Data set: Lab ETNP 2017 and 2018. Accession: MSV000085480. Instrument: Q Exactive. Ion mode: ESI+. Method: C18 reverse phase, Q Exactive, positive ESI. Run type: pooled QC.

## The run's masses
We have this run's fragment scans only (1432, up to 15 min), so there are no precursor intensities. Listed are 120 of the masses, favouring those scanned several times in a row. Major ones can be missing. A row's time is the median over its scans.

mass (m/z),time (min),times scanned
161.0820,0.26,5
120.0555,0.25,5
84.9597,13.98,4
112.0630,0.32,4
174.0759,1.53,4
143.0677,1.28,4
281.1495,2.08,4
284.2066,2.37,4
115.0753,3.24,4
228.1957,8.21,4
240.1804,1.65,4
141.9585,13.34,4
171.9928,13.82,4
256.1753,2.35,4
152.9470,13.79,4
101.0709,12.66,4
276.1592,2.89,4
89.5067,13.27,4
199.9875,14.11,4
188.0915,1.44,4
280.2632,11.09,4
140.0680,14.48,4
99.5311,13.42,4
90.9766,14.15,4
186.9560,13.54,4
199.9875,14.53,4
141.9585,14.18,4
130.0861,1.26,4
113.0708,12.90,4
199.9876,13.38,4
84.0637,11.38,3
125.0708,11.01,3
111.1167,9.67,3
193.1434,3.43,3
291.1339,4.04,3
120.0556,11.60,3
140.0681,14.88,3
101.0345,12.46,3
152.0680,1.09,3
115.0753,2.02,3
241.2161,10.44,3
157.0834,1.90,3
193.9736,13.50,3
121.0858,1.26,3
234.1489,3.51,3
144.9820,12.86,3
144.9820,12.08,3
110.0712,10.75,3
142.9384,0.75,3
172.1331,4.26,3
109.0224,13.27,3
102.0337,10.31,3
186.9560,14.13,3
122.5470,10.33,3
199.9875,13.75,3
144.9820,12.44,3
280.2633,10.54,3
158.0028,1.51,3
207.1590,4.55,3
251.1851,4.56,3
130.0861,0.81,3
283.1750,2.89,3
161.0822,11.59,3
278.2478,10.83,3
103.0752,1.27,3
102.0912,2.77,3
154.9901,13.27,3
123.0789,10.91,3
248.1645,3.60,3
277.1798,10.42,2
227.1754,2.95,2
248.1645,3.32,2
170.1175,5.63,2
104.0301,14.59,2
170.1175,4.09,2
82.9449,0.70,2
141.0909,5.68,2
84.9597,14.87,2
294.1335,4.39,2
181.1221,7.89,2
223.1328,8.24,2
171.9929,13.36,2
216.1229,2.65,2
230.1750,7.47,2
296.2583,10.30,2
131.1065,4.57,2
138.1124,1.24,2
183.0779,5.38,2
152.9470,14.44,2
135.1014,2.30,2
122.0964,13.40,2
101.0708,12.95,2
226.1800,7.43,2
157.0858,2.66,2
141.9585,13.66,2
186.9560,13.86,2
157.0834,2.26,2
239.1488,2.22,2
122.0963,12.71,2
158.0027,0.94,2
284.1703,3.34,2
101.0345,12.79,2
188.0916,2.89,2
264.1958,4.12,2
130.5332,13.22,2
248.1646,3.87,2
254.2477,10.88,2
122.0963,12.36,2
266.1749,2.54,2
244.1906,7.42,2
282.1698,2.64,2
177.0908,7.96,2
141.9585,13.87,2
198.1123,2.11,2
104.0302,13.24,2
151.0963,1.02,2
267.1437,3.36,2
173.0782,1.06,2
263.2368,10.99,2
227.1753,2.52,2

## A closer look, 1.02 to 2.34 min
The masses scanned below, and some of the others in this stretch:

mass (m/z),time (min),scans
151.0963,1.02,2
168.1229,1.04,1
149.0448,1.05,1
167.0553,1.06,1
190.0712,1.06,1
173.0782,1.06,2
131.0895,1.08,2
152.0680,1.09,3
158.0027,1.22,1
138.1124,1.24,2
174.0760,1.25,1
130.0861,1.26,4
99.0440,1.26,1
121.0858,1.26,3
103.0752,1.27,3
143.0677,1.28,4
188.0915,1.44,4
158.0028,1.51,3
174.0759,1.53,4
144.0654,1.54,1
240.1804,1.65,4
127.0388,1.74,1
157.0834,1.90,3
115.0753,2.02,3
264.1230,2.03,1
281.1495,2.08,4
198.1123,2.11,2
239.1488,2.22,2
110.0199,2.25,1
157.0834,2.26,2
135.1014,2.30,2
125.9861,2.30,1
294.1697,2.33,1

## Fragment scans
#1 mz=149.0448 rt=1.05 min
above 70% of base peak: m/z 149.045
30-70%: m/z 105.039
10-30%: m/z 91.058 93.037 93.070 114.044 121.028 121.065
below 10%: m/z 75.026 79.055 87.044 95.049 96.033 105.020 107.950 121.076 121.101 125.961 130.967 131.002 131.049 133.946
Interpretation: Fragments with one fitting formula: 95.049 C6H7O+, 87.044 C4H7O2+, 79.055 C6H7+.

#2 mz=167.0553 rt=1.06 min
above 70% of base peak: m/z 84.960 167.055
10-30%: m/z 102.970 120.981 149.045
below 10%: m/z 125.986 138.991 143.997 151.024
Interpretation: Losses from the precursor: H2O to 149.045. Fragments with one fitting formula: 149.045 C5H9O5+.

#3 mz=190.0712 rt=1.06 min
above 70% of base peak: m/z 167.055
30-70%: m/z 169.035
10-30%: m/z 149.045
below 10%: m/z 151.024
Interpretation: Reads as siloxane background ion.

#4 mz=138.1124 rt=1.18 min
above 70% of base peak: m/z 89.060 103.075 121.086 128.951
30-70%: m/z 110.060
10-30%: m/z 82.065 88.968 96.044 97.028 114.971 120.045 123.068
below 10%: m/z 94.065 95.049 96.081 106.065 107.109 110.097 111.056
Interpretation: C5H16NO3+; most likely C5H12O3 as [M+NH4]+. No structure assigned.

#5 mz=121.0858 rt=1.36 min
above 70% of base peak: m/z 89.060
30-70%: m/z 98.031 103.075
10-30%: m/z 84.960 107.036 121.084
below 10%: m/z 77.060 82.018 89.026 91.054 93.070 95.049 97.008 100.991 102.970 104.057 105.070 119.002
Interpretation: Elutes with scan 4, and the two masses fit one molecule, C5H12O3, as [M+NH4]+ there and [M+H]+ here. That would make the ion C5H13O3+.
Peak assignments:
- 89.060 C4H9O2+
- 103.075 C5H11O2+
Candidates for C5H12O3 [M+H]+, with the chance of each:
- 48% 2-(2-Methoxyethoxy)ethanol, COCCOCCO
- 52% something else

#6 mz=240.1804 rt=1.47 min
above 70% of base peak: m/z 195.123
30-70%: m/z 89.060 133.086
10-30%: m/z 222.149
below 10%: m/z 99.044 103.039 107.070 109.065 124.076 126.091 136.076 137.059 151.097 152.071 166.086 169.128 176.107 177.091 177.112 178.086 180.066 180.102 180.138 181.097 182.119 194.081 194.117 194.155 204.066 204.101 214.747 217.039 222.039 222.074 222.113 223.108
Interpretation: C10H26NO5+; most likely C10H22O5 as [M+NH4]+. No structure assigned. Class: Organooxygen compounds. This scan alone may not settle the call.
Peak assignments:
- 89.060 C4H9O2+
- 107.070 C4H11O3+
- 151.097 C6H15O4+
- 177.112 C8H17O4+
- 195.123 C8H19O5+
Candidates for C10H22O5 [M+NH4]+, with the chance of each:
- 35% 3,6,9,12-Tetraoxatetradecan-1-ol, CCOCCOCCOCCOCCO
- 65% something else

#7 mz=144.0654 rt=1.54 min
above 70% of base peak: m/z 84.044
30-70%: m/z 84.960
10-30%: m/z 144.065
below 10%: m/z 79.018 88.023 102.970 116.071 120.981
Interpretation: Composition C6H10NO3+; not identified further. This ion alone may not settle the call.
Peak assignments:
- 79.018 C5H3O+
- 144.065 precursor

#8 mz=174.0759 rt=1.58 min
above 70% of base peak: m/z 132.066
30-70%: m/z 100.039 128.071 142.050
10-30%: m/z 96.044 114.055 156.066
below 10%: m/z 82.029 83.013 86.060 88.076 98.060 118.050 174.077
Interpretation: C7H12NO4+; most likely C7H11NO4 as [M+H]+. No structure assigned. Class: Carboxylic acids and derivatives.
Peak assignments:
- 86.060 C4H8NO+
- 88.076 C4H10NO+
- 96.044 C5H6NO+
- 100.039 C4H6NO2+
- 114.055 C5H8NO2+
- 128.071 C6H10NO2+
- 132.066 C5H10NO3+
- 142.050 C6H8NO3+
- 156.066 C7H10NO3+
- 174.077 precursor

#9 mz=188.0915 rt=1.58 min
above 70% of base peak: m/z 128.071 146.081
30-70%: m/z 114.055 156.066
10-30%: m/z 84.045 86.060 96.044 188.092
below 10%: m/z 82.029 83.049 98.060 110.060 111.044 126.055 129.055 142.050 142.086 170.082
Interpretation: Composition C8H14NO4+; not identified further. Class: Organooxygen compounds.
Peak assignments:
- 82.029 C4H4NO+
- 84.045 C4H6NO+
- 86.060 C4H8NO+
- 96.044 C5H6NO+
- 114.055 C5H8NO2+
- 126.055 C6H8NO2+
- 128.071 C6H10NO2+
- 129.055 C6H9O3+
- 146.081 C6H12NO3+
- 156.066 C7H10NO3+
- 188.092 precursor

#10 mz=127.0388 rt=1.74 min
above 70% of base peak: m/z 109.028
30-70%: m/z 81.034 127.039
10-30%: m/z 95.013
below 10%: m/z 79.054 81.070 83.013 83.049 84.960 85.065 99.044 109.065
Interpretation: Composition C6H7O3+; not identified further.
Peak assignments:
- 81.034 C5H5O+
- 83.049 C5H7O+
- 95.013 C5H3O2+
- 109.028 C6H5O2+
- 127.039 precursor

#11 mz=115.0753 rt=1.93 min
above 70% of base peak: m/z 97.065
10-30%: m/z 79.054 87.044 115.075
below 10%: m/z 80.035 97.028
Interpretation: C6H11O2+; most likely C6H10O2 as [M+H]+. No structure assigned.
Peak assignments:
- 79.054 C6H7+
- 87.044 C4H7O2+
- 97.065 C6H9O+
- 115.075 precursor
Candidates for C6H10O2 [M+H]+, with the chance of each:
- 19% 3-hexenoic acid, CCC=CCC(=O)O
- 6% 5-Hexanolide, CC1CCCC(=O)O1
- 6% Hexane-2,5-dione, CC(=O)CCC(C)=O
- 5% 4-Methyl-2-pentenoic acid, CC(C)C=CC(=O)O
- 4% Cyclopentanecarboxylic acid, O=C(O)C1CCCC1
- 60% something else

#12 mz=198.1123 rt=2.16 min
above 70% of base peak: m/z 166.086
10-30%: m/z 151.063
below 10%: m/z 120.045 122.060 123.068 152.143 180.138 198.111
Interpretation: C10H16NO3+; most likely C10H15NO3 as [M+H]+. No structure assigned.
Peak assignments:
- 120.045 C7H6NO+
- 151.063 C8H9NO2+•
- 166.086 C9H12NO2+
- 198.111 precursor

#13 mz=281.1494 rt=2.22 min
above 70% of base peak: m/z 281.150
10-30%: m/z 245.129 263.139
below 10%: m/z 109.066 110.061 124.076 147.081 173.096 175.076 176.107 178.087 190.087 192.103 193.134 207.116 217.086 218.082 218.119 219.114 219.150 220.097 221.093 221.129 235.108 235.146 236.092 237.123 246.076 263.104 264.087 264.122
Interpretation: Composition C14H21N2O4+; not identified further.
Peak assignments:
- 221.129 C12H17N2O2+
- 235.108 C12H15N2O3+
- 245.129 C14H17N2O2+
- 263.139 C14H19N2O3+
- 281.150 precursor
Candidates for C14H20N2O4 [M+H]+, with the chance of each:
- 16% NCCCC(NC(Cc1ccccc1)C(=O)O)C(=O)O
- 9% 2,5-bis(propylamino)terephthalic acid, CCCNc1cc(C(=O)O)c(NCCC)cc1C(=O)O
- 75% something else

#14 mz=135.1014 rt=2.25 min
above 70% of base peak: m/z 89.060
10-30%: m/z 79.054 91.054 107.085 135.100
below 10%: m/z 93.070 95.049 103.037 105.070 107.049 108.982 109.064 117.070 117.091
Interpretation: [M+H]+ of C6H14O3; best candidate, uncertain: 2-(2-Ethoxyethoxy)ethanol, CCOCCOCCO.
Peak assignments:
- 89.060 C4H9O2+
- 117.091 C6H13O2+
- 135.100 precursor
Candidates for C6H14O3 [M+H]+, with the chance of each:
- 59% 2-(2-Ethoxyethoxy)ethanol, CCOCCOCCO
- 41% something else

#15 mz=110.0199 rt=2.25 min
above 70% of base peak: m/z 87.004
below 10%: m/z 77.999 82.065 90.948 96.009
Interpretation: Reads as inorganic or metal-containing ion. This scan alone may not settle the call.

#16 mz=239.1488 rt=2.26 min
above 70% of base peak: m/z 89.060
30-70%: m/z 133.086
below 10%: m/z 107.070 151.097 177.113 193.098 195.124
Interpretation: [M+H]+ of C10H22O6, probably pentaethylene glycol, OCCOCCOCCOCCOCCO. Class: Organooxygen compounds.
Peak assignments:
- 89.060 C4H9O2+ (piece *CCOCCO)
- 133.086 C6H13O3+ (piece *CCOCCOCCO)
Candidates for C10H22O6 [M+H]+, with the chance of each:
- 90% pentaethylene glycol, OCCOCCOCCOCCOCCO
- 10% something else

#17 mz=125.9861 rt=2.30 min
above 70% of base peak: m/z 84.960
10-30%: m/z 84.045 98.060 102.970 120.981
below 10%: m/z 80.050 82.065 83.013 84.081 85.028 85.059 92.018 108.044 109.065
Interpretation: Likely calcium adduct ion: CaC3H4NO2+.

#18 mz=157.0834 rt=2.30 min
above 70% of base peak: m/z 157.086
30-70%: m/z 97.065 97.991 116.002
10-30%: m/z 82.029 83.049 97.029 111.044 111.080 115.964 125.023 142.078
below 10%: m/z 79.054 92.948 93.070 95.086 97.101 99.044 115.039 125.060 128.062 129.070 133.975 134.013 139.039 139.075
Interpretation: Comes out with scan 14, and the two masses fit one molecule, C6H14O3, as [M+H]+ there and [M+Na]+ here. Going by this scan only: Fragments with one fitting formula: 111.044 C6H7O2+, 99.044 C5H7O2+, 97.029 C5H5O2+, 83.049 C5H7O+, 82.029 C4H4NO+.

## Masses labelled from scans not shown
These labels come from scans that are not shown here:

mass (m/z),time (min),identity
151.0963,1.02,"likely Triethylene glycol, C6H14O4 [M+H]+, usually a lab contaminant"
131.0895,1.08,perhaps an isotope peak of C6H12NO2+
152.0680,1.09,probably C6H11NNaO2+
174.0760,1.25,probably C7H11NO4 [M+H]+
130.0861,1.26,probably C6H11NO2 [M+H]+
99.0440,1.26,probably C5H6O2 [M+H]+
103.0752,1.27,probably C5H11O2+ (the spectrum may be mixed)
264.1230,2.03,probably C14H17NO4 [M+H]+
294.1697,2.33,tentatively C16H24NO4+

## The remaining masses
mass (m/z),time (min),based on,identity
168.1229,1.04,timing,"probably [M+NH4]+ of the molecule that gives 151.0963 (likely Triethylene glycol), usually a lab contaminant"
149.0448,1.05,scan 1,not assigned
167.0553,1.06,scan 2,not assigned
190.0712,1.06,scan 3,probably a siloxane background ion
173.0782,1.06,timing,"probably [M+Na]+ of the molecule that gives 151.0963 (likely Triethylene glycol), usually a lab contaminant"
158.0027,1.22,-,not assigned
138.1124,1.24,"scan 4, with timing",probably [M+NH4]+ of the molecule that gives 121.0858 (C5H12O3)
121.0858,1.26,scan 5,probably C5H12O3 [M+H]+
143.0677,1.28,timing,probably [M+Na]+ of the molecule that gives 121.0858 (C5H12O3)
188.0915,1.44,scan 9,C8H14NO4+
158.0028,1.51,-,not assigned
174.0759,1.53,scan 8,probably C7H11NO4 [M+H]+
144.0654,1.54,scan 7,probably C6H10NO3+
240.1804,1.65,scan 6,probably C10H22O5 [M+NH4]+
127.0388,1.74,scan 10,C6H7O3+
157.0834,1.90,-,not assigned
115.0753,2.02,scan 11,probably C6H10O2 [M+H]+
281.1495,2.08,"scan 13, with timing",probably [M+NH4]+ of the molecule that gives 264.1230 (C14H17NO4)
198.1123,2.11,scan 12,probably C10H15NO3 [M+H]+
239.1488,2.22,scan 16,"likely pentaethylene glycol, C10H22O6 [M+H]+, usually a lab contaminant"
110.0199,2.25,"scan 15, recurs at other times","probably an inorganic or metal-containing ion (perhaps background, or a peak's tail)"
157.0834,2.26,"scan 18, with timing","probably [M+Na]+ of the molecule that gives 135.1014 (tentatively 2-(2-Ethoxyethoxy)ethanol), usually a lab contaminant"
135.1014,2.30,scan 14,"tentatively 2-(2-Ethoxyethoxy)ethanol, C6H14O3 [M+H]+, usually a lab contaminant"
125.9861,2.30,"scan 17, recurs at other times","probably a calcium adduct ion (perhaps background, or a peak's tail)"

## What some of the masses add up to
- At 1.02 min, 3 masses probably come from one molecule, likely Triethylene glycol (C6H14O4), usually a lab contaminant: 151.0963 [M+H]+, 173.0782 [M+Na]+ and 168.1229 [M+NH4]+.
- At 1.26 min, 3 masses probably come from one molecule, C5H12O3: 121.0858 [M+H]+, 143.0677 [M+Na]+ and 138.1124 [M+NH4]+.
- At 2.03 min, 2 masses probably come from one molecule, C14H17NO4: 264.1230 [M+H]+ and 281.1495 [M+NH4]+.
- At 2.30 min, 2 masses probably come from one molecule, tentatively 2-(2-Ethoxyethoxy)ethanol (C6H14O3), usually a lab contaminant: 135.1014 [M+H]+ and 157.0834 [M+Na]+.